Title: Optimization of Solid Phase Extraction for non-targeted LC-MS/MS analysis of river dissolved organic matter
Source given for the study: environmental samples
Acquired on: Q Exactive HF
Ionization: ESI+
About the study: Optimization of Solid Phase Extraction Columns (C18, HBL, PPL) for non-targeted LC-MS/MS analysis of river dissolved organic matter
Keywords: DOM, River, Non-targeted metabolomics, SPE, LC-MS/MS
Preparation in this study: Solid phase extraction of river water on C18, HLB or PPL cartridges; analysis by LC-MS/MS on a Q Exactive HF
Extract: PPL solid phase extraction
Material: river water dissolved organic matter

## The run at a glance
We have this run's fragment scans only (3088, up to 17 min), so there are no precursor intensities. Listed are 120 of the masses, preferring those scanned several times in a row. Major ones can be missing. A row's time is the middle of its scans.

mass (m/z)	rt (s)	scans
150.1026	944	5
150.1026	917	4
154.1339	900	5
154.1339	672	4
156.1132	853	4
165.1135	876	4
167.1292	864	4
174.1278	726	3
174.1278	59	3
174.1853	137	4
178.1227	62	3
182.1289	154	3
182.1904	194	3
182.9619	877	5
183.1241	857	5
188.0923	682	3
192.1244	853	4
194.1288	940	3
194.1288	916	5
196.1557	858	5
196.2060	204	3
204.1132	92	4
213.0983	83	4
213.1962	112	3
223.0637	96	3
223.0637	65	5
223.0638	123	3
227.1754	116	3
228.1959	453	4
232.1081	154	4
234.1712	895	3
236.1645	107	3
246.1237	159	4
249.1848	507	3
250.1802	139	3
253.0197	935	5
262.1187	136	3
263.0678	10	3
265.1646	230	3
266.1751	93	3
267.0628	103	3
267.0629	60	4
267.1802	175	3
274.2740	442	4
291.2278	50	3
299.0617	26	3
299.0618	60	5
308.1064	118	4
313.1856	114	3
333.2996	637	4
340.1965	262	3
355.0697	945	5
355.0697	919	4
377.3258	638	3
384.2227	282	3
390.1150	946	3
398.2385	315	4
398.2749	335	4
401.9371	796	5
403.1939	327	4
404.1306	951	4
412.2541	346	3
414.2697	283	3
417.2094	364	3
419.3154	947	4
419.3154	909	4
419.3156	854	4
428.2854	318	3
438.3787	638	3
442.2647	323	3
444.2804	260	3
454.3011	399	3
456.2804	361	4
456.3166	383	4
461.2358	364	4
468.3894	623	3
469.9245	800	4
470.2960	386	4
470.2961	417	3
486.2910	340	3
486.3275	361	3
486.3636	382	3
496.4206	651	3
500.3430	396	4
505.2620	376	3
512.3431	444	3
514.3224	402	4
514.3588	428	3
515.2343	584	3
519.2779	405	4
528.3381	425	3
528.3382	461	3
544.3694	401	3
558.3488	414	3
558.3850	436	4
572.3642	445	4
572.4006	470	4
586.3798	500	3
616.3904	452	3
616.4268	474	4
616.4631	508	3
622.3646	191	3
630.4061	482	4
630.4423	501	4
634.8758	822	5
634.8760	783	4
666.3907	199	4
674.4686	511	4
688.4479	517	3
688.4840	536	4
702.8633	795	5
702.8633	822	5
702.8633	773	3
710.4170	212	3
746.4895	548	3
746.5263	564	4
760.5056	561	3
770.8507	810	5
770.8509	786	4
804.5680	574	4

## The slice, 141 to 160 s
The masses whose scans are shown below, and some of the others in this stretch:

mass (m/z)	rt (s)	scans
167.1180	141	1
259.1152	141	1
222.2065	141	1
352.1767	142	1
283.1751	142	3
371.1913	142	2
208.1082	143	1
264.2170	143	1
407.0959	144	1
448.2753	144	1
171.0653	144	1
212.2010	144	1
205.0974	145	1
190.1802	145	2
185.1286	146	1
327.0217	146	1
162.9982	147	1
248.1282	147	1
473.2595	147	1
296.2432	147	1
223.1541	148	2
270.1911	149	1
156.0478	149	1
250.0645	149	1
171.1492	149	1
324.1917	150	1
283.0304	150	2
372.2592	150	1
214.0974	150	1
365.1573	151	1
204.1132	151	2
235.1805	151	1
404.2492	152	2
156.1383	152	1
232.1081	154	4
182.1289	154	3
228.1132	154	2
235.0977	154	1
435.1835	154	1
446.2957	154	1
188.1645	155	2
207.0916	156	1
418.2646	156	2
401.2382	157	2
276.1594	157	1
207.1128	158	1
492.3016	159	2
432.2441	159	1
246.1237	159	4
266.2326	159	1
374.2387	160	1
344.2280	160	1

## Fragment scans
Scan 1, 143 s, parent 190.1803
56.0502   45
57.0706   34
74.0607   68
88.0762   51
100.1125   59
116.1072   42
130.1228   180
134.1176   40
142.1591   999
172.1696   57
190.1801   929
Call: Ion C10H24NO2+, likely [M+H]+ of C10H23NO2; structure open. Likely class: Organonitrogen compounds.
Peak formulas, by exact mass:
  56.0502: C3H6N+
  74.0607: C3H8NO+ (loss of C7H16O)
  88.0762: C4H10NO+ (loss of C6H14O)
  100.1125: C6H14N+ (loss of C4H10O2)
  116.1072: C6H14NO+ (loss of C4H10O)
  130.1228: C7H16NO+ (loss of C3H8O)
  134.1176: C6H16NO2+ (loss of C4H8)
  142.1591: C9H20N+ (loss of CH4O2)
  172.1696: C10H22NO+ (loss of H2O)
  190.1801: precursor
Chance of each structure for C10H23NO2 [M+H]+:
  N-butyl-N-(2-hydroxyethyl)butan-1-amine oxide, CCCC[N+]([O-])(CCO)CCCC (in silico) 0.08
  2-(dibutylamino)ethane-1,1-diol, CCCCN(CCCC)CC(O)O 0.04
  none of these 0.88

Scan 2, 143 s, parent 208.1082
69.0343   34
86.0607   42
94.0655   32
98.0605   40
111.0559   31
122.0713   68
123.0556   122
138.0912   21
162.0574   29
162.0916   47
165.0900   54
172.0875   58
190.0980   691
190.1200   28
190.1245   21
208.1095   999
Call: Ion formula C10H14N3O2+; adduct and structure open.
Peak formulas, by exact mass:
  69.0343: C4H5O+ (loss of C6H9N3O)
  86.0607: C4H8NO+ (loss of C6H6N2O)
  94.0655: C6H8N+ (loss of C4H6N2O2)
  98.0605: C5H8NO+ (loss of C5H6N2O)
  111.0559: C5H7N2O+ (loss of C5H7NO)
  122.0713: C6H8N3+ (loss of C4H6O2)
  123.0556: C6H7N2O+ (loss of C4H7NO)
  172.0875: C10H10N3+ (loss of 2 H2O)
  190.0980: C10H12N3O+ (loss of H2O)
  208.1095: precursor

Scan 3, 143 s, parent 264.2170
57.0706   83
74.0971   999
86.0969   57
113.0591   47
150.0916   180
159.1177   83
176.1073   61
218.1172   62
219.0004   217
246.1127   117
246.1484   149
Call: Tentative composition C13H30NO4+.
Peak formulas, by exact mass:
  57.0706: C4H9+
  74.0971: C4H12N+ (loss of C9H18O4)
  86.0969: C5H12N+ (loss of C8H18O4)
  113.0591: C6H9O2+

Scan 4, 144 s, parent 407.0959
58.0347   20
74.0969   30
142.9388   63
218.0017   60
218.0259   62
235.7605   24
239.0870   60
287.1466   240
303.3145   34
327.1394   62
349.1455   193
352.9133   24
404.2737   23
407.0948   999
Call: Mass differences fit SO3 to 327.1394. By mass alone: 74.0969 C4H12N+. No confident formula. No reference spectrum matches.

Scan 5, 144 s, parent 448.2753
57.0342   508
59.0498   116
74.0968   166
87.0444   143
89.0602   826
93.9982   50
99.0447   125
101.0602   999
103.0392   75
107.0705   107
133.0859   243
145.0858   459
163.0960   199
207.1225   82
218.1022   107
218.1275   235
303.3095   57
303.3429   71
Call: Ion C18H42NO11+, likely [M+NH4]+ of C18H38O11; structure open. Likely class: Organooxygen compounds.
Peak formulas, by exact mass:
  57.0342: C3H5O+
  59.0498: C3H7O+
  87.0444: C4H7O2+
  89.0602: C4H9O2+
  99.0447: C5H7O2+
  101.0602: C5H9O2+
  103.0392: C4H7O3+
  107.0705: C4H11O3+
  133.0859: C6H13O3+
  145.0858: C7H13O3+
  163.0960: C7H15O4+
  207.1225: C9H19O5+
  218.1022: C9H16NO5+

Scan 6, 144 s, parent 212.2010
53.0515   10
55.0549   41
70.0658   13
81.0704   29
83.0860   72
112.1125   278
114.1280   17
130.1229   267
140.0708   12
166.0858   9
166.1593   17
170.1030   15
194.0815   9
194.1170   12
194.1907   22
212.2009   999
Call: Ion C13H26NO+, likely [M+H]+ of C13H25NO; structure open.
Peak formulas, by exact mass:
  55.0549: C4H7+ (loss of C9H19NO)
  70.0658: C4H8N+ (loss of C9H18O)
  81.0704: C6H9+ (loss of C7H17NO)
  83.0860: C6H11+ (loss of C7H15NO)
  112.1125: C7H14N+ (loss of C6H12O)
  114.1280: C7H16N+ (loss of C6H10O)
  130.1229: C7H16NO+ (loss of C6H10)
  166.1593: C11H20N+ (loss of C2H6O)
  194.1907: C13H24N+ (loss of H2O)
  212.2009: precursor
Chance of each structure for C13H25NO [M+H]+:
  N-cyclohexyl-N-methylcyclohexanamine oxide, C[N+]([O-])(C1CCCCC1)C1CCCCC1 (in silico) 0.09
  2-[cyclohexyl(methyl)amino]cyclohexan-1-ol, CN(C1CCCCC1)C1CCCCC1O 0.07
  none of these 0.84

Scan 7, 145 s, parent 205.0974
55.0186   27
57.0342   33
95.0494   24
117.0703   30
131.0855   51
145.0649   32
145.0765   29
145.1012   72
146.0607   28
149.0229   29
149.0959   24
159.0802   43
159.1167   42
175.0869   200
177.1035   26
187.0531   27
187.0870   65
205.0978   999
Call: Ion formula C11H13N2O2+; adduct and structure open.
Peak formulas, by exact mass:
  55.0186: C3H3O+ (loss of C8H10N2O)
  57.0342: C3H5O+ (loss of C8H8N2O)
  95.0494: C6H7O+ (loss of C5H6N2O)
  117.0703: C9H9+ (loss of C2H4N2O2)
  131.0855: C10H11+ (loss of CH2N2O2)
  145.0649: C10H9O+ (loss of CH4N2O)
  145.0765: C9H9N2+ (loss of C2H4O2)
  146.0607: C9H8NO+ (loss of C2H5NO)
  149.0959: C10H13O+ (loss of CN2O)
  175.0869: C10H11N2O+ (loss of CH2O)
  187.0870: C11H11N2O+ (loss of H2O)
  205.0978: precursor
Chance of each structure for C11H12N2O2 [M+H]+:
  3-hydroxymethylantipyrine, Cn1c(CO)cc(=O)n1-c1ccccc1 0.36
  4-hydroxyantipyrine, Cc1c(O)c(=O)n(-c2ccccc2)n1C 0.05
  4-(hydroxymethyl)-3-phenyl-4,5-dihydro-1H-pyridazin-6-one, O=C1CC(CO)C(c2ccccc2)=NN1 0.04
  none of these 0.55

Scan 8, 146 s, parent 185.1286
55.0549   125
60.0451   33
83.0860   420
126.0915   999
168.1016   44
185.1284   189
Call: Ion formula C9H17N2O2+; adduct and structure open.
Peak formulas, by exact mass:
  55.0549: C4H7+ (loss of C5H10N2O2)
  83.0860: C6H11+ (loss of C3H6N2O2)
  126.0915: C7H12NO+ (loss of C2H5NO)
  168.1016: C9H14NO2+ (loss of NH3)
  185.1284: precursor

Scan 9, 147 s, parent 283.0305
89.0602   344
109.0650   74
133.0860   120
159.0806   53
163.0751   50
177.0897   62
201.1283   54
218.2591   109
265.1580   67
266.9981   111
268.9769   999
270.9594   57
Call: Likely inorganic or metal-containing ion. A better scan would help confirm this.

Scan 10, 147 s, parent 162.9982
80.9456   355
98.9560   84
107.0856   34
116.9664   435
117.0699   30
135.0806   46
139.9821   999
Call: Likely inorganic or metal-containing ion.

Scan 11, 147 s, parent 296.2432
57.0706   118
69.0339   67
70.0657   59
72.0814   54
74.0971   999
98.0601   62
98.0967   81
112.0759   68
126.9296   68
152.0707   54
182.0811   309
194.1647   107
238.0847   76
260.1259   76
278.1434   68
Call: By mass alone: 70.0657 C4H8N+, 69.0339 C4H5O+. No confident formula. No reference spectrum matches.

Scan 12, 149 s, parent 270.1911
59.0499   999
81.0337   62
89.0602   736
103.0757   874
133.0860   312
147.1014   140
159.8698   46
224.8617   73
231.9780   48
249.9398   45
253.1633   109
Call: Likely 2,5,8,11,14-Pentaoxahexadecan-16-ol, COCCOCCOCCOCCOCCO (C11H24O6, [M+NH4]+). Likely class: Organooxygen compounds.
Peak formulas, by exact mass:
  59.0499: C3H7O+
  81.0337: C5H5O+
  89.0602: C4H9O2+
  103.0757: C5H11O2+ (*CCOCCOC)
  133.0860: C6H13O3+
  147.1014: C7H15O3+ (*CCOCCOCCOC)
Chance of each structure for C11H24O6 [M+NH4]+:
  2,5,8,11,14-Pentaoxahexadecan-16-ol, COCCOCCOCCOCCOCCO 0.89
  none of these 0.11

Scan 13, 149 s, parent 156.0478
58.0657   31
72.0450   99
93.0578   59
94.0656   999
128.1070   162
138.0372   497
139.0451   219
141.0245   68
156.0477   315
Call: Ion C7H10NOS+, likely [M+H]+ of C7H9NOS; structure open.
Peak formulas, by exact mass:
  72.0450: C3H6NO+ (loss of C4H4S)
  94.0656: C6H8N+ (loss of CH2OS)
  138.0372: C7H8NS+ (loss of H2O)
  139.0451: C7H9NS+•
  156.0477: precursor
Chance of each structure for C7H9NOS [M+H]+:
  N-(2-methylsulfanylphenyl)hydroxylamine, CSc1ccccc1NO 0.34
  2-methylsulfinylaniline, CS(=O)c1ccccc1N 0.04
  none of these 0.62

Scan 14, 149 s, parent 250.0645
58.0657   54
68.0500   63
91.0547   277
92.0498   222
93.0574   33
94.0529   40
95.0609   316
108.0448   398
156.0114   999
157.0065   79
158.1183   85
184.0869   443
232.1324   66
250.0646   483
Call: C11H11N3O2S, seen as [M+H]+. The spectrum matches Sulfapyridine, Nc1ccc(S(=O)(=O)Nc2ccccn2)cc1 (MSI level 2). Belongs to Benzenoids / Benzene and substituted derivatives.
Peak formulas, by exact mass:
  92.0498: C6H6N+ (*c1ccc(N)cc1)
  95.0609: C5H7N2+ (*Nc1ccccn1)
  108.0448: C6H6NO+ (loss of C5H6N2OS)
  156.0114: C6H6NO2S+ (*S(=O)(=O)c1ccc(N)cc1)
  157.0065: C5H5N2O2S+ (*S(=O)(=O)Nc1ccccn1)
  184.0869: C11H10N3+ (loss of H2O2S)
  250.0646: precursor

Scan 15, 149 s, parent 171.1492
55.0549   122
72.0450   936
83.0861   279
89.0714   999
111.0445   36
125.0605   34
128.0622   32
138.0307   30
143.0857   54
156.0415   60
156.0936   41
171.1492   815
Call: Ion C9H19N2O+, likely [M+H]+ of C9H18N2O; structure open.
Peak formulas, by exact mass:
  55.0549: C4H7+ (loss of C5H12N2O)
  72.0450: C3H6NO+ (loss of C6H13N)
  83.0861: C6H11+ (loss of C3H8N2O)
  89.0714: C3H9N2O+ (loss of C6H10)
  171.1492: precursor
Chance of each structure for C9H18N2O [M+H]+:
  3-Cyclohexyl-1,1-dimethylurea, CN(C)C(=O)NC1CCCCC1 0.23
  none of these 0.77

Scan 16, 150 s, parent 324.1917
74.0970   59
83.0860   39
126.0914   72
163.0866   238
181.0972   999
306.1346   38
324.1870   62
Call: Level 4: C16H25N3O4 | [M+H]+.
Peak formulas, by exact mass:
  74.0970: C4H12N+
  126.0914: C7H12NO+ (loss of C9H14N2O3)
  163.0866: C9H11N2O+ (loss of C7H15NO3)
  181.0972: C9H13N2O2+ (loss of C7H13NO2)

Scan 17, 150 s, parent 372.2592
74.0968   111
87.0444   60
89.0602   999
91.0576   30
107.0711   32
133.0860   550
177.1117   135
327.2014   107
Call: Ion C16H38NO8+, likely [M+NH4]+ of C16H34O8; structure open. Likely class: Organooxygen compounds.
Peak formulas, by exact mass:
  87.0444: C4H7O2+
  89.0602: C4H9O2+
  133.0860: C6H13O3+
  177.1117: C8H17O4+
  327.2014: C14H31O8+ (loss of C2H7N)

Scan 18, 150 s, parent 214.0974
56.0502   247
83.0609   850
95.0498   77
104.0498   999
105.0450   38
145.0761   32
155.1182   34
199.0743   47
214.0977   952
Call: Ion formula C12H12N3O+; adduct and structure open. Likely class: Azoles.
Peak formulas, by exact mass:
  56.0502: C3H6N+ (loss of C9H6N2O)
  83.0609: C4H7N2+ (loss of C8H5NO)
  95.0498: C6H7O+ (loss of C6H5N3)
  104.0498: C7H6N+ (loss of C5H6N2O)
  214.0977: precursor

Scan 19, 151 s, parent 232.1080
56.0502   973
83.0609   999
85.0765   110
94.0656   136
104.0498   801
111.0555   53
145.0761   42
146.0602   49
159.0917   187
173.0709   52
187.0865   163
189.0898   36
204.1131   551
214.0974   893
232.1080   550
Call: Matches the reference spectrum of 4-Formylaminoantipyrine. Formula C12H13N3O2, ion [M+H]+, structure Cc1c(NC=O)c(=O)n(-c2ccccc2)n1C. (Azoles).
Peak formulas, by exact mass:
  56.0502: C3H6N+ (loss of C9H8N2O2)
  83.0609: C4H7N2+ (loss of C8H7NO2)
  85.0765: C4H9N2+ (loss of C8H5NO2)
  94.0656: C6H8N+ (loss of C6H6N2O2)
  104.0498: C7H6N+ (loss of C5H8N2O2)
  111.0555: C5H7N2O+ (loss of C7H7NO)
  145.0761: C9H9N2+ (loss of C3H5NO2)
  146.0602: C9H8NO+ (loss of C3H6N2O)
  159.0917: C10H11N2+ (loss of C2H3NO2)
  173.0709: C10H9N2O+ (loss of C2H5NO)
  187.0865: C11H11N2O+ (loss of CH3NO)
  204.1131: C11H14N3O+ (loss of CO)
  214.0974: C12H12N3O+ (loss of H2O)
  232.1080: precursor

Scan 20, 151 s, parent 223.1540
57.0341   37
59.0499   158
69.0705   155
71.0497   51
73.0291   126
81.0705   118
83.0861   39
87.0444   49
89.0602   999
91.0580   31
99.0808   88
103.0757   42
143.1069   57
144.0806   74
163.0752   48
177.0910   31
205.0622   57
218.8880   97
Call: Ion C10H23O5+, likely [M+H]+ of C10H22O5; structure open.
Peak formulas, by exact mass:
  59.0499: C3H7O+ (loss of C7H16O4)
  69.0705: C5H9+
  71.0497: C4H7O+
  73.0291: C3H5O2+
  81.0705: C6H9+
  87.0444: C4H7O2+
  89.0602: C4H9O2+ (loss of C6H14O3)
  99.0808: C6H11O+
  103.0757: C5H11O2+ (loss of C5H12O3)
  143.1069: C8H15O2+

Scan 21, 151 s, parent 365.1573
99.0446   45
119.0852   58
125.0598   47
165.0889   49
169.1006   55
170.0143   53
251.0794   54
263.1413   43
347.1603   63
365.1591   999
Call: Tentative composition C14H30KO8+. This ion alone may not settle the call.

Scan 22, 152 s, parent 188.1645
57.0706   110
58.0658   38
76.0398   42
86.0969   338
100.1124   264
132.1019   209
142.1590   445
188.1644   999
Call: Ion C10H22NO2+, likely [M+H]+ of C10H21NO2; structure open. Likely class: Carboxylic acids and derivatives.
Peak formulas, by exact mass:
  57.0706: C4H9+ (loss of C6H13NO2)
  58.0658: C3H8N+ (loss of C7H14O2)
  76.0398: C2H6NO2+ (loss of C8H16)
  86.0969: C5H12N+ (loss of C5H10O2)
  100.1124: C6H14N+ (loss of C4H8O2)
  132.1019: C6H14NO2+ (loss of C4H8)
  142.1590: C9H20N+ (loss of CH2O2)
  188.1644: precursor
Chance of each structure for C10H21NO2 [M+H]+:
  2-(dibutylamino)acetic acid, CCCCN(CCCC)CC(=O)O 0.36
  none of these 0.64

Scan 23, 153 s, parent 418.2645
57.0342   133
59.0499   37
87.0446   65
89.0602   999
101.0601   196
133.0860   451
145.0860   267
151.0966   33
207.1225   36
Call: Ion C17H40NO10+, likely [M+NH4]+ of C17H36O10; structure open. Likely class: Glycerolipids.
Peak formulas, by exact mass:
  57.0342: C3H5O+
  87.0446: C4H7O2+
  89.0602: C4H9O2+
  101.0601: C5H9O2+
  133.0860: C6H13O3+
  145.0860: C7H13O3+
Chance of each structure for C17H36O10 [M+NH4]+:
  OCCOCCOCCOCCOCCOCC(O)COCCOCCO (in silico) 0.08
  OCCOCCOCCOCCOCC(O)COCCOCCOCCO (in silico) 0.07
  none of these 0.85

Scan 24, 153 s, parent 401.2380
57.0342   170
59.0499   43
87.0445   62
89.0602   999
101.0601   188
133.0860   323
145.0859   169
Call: Appears at about the same time as scan 23, and together they fit one molecule, C17H36O10, as [M+NH4]+ there and [M+H]+ here. So this ion is probably C17H37O10+.
Peak formulas, by exact mass:
  57.0342: C3H5O+
  59.0499: C3H7O+
  87.0445: C4H7O2+
  89.0602: C4H9O2+
  101.0601: C5H9O2+
  133.0860: C6H13O3+
  145.0859: C7H13O3+
Chance of each structure for C17H36O10 [M+H]+:
  OCCOCCOCCOCCOCC(O)COCCOCCOCCO (in silico) 0.08
  OCCOCCOCCOCCOCC(CO)OCCOCCOCCO (in silico) 0.03
  none of these 0.89

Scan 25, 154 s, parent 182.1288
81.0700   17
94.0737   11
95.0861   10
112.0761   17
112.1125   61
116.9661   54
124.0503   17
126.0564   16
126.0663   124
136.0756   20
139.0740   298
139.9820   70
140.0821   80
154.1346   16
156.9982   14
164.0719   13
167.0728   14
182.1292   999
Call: Ion C9H16N3O+, likely [M+H]+ of C9H15N3O; structure open.
Peak formulas, by exact mass:
  81.0700: C6H9+ (loss of C3H7N3O)
  112.0761: C6H10NO+ (loss of C3H6N2)
  112.1125: C7H14N+ (loss of C2H2N2O)
  124.0503: C5H6N3O+ (loss of C4H10)
  126.0663: C5H8N3O+ (loss of C4H8)
  136.0756: C8H10NO+ (loss of CH6N2)
  139.0740: C6H9N3O+•
  140.0821: C6H10N3O+ (loss of C3H6)
  154.1346: C8H16N3+ (loss of CO)
  182.1292: precursor

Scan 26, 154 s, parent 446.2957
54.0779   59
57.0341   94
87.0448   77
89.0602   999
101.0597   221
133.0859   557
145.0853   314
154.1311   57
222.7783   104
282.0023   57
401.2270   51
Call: Ion C19H44NO10+, likely [M+NH4]+ of C19H40O10; structure open.
Peak formulas, by exact mass:
  57.0341: C3H5O+
  87.0448: C4H7O2+
  89.0602: C4H9O2+
  101.0597: C5H9O2+
  133.0859: C6H13O3+
  145.0853: C7H13O3+

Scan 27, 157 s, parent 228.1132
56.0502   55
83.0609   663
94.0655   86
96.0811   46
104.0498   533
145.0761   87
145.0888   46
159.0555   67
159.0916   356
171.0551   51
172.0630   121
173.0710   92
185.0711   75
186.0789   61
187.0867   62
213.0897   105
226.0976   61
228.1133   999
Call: Ion formula C13H14N3O+; adduct and structure open.
Peak formulas, by exact mass:
  56.0502: C3H6N+ (loss of C10H8N2O)
  83.0609: C4H7N2+ (loss of C9H7NO)
  94.0655: C6H8N+ (loss of C7H6N2O)
  96.0811: C6H10N+ (loss of C7H4N2O)
  104.0498: C7H6N+ (loss of C6H8N2O)
  145.0761: C9H9N2+ (loss of C4H5NO)
  159.0555: C9H7N2O+ (loss of C4H7N)
  159.0916: C10H11N2+ (loss of C3H3NO)
  171.0551: C10H7N2O+ (loss of C3H7N)
  172.0630: C10H8N2O+•
  173.0710: C10H9N2O+ (loss of C3H5N)
  185.0711: C11H9N2O+ (loss of C2H5N)
  187.0867: C11H11N2O+ (loss of C2H3N)
  213.0897: C12H11N3O+•
  228.1133: precursor

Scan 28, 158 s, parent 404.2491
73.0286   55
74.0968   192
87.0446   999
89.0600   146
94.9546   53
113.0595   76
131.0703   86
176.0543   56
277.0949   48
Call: By mass alone: 131.0703 C6H11O3+, 113.0595 C6H9O2+, 89.0600 C4H9O2+, 87.0446 C4H7O2+, 74.0968 C4H12N+, 73.0286 C3H5O2+. No confident formula. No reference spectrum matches.

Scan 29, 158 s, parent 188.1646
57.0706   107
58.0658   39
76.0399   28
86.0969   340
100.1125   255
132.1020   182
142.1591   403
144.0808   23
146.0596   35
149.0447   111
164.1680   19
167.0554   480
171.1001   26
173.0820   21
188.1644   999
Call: Ion C10H22NO2+, likely [M+H]+ of C10H21NO2; structure open. Likely class: Carboxylic acids and derivatives.
Peak formulas, by exact mass:
  57.0706: C4H9+ (loss of C6H13NO2)
  58.0658: C3H8N+ (loss of C7H14O2)
  76.0399: C2H6NO2+ (loss of C8H16)
  86.0969: C5H12N+ (loss of C5H10O2)
  100.1125: C6H14N+ (loss of C4H8O2)
  132.1020: C6H14NO2+ (loss of C4H8)
  142.1591: C9H20N+ (loss of CH2O2)
  188.1644: precursor
Chance of each structure for C10H21NO2 [M+H]+:
  2-(dibutylamino)acetic acid, CCCCN(CCCC)CC(=O)O 0.41
  none of these 0.59

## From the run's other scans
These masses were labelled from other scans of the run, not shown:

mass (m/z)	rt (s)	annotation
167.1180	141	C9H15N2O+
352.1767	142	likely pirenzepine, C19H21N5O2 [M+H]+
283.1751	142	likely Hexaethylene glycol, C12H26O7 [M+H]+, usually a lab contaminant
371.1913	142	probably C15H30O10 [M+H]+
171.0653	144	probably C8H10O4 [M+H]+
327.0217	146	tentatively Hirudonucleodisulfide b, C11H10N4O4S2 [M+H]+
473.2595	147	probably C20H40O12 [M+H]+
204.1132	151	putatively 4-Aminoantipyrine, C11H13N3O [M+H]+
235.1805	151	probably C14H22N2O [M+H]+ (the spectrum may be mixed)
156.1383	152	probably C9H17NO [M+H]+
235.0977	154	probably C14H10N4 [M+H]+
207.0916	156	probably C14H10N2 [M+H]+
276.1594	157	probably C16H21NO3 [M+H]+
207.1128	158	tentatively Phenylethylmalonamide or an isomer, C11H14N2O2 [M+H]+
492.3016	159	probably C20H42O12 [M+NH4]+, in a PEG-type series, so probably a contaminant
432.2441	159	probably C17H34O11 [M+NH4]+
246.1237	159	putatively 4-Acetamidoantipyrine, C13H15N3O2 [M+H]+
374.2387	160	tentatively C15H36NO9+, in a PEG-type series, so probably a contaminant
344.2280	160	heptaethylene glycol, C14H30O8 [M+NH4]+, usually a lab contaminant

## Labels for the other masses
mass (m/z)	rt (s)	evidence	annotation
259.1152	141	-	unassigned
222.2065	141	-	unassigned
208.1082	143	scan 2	C10H14N3O2+
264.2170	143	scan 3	tentatively C13H30NO4+
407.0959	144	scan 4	unassigned
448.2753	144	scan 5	probably C18H38O11 [M+NH4]+
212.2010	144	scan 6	probably C13H25NO [M+H]+
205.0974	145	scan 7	C11H13N2O2+
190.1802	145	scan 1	probably C10H23NO2 [M+H]+
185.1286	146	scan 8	C9H17N2O2+
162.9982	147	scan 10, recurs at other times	probably an inorganic or metal-containing ion (perhaps background, or a peak's tail)
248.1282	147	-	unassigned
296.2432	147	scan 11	unassigned
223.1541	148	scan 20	probably C10H22O5 [M+H]+
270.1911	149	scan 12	likely 2,5,8,11,14-Pentaoxahexadecan-16-ol, C11H24O6 [M+NH4]+, usually a lab contaminant
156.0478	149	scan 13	probably C7H9NOS [M+H]+
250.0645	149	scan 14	putatively Sulfapyridine, C11H11N3O2S [M+H]+, often an added standard
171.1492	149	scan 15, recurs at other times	probably C9H18N2O [M+H]+ (perhaps background, or a peak's tail)
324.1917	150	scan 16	probably C16H25N3O4 [M+H]+
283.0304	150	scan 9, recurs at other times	probably an inorganic or metal-containing ion (perhaps background, or a peak's tail)
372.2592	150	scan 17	probably C16H34O8 [M+NH4]+
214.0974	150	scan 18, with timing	probably [M+H-H2O]+ of the molecule that gives 232.1081 (putatively 4-Formylaminoantipyrine)
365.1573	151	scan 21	tentatively C14H30KO8+
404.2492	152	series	probably a PEG-type polymer or detergent, in a series 44.026 Da apart in neutral mass
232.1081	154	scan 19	putatively 4-Formylaminoantipyrine, C12H13N3O2 [M+H]+
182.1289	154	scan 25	probably C9H15N3O [M+H]+
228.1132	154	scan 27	C13H14N3O+
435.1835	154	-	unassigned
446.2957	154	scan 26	probably C19H40O10 [M+NH4]+
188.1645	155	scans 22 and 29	probably C10H21NO2 [M+H]+
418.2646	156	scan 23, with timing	probably [M+NH4]+ of the molecule that gives 401.2382 (C17H36O10)
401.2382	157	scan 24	probably C17H36O10 [M+H]+
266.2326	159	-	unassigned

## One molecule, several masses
- At 154 s, 2 masses probably come from one molecule, putatively 4-Formylaminoantipyrine (C12H13N3O2): 232.1081 [M+H]+ and 214.0974 [M+H-H2O]+.
- At 157 s, 2 masses probably come from one molecule, C17H36O10: 401.2382 [M+H]+ and 418.2646 [M+NH4]+.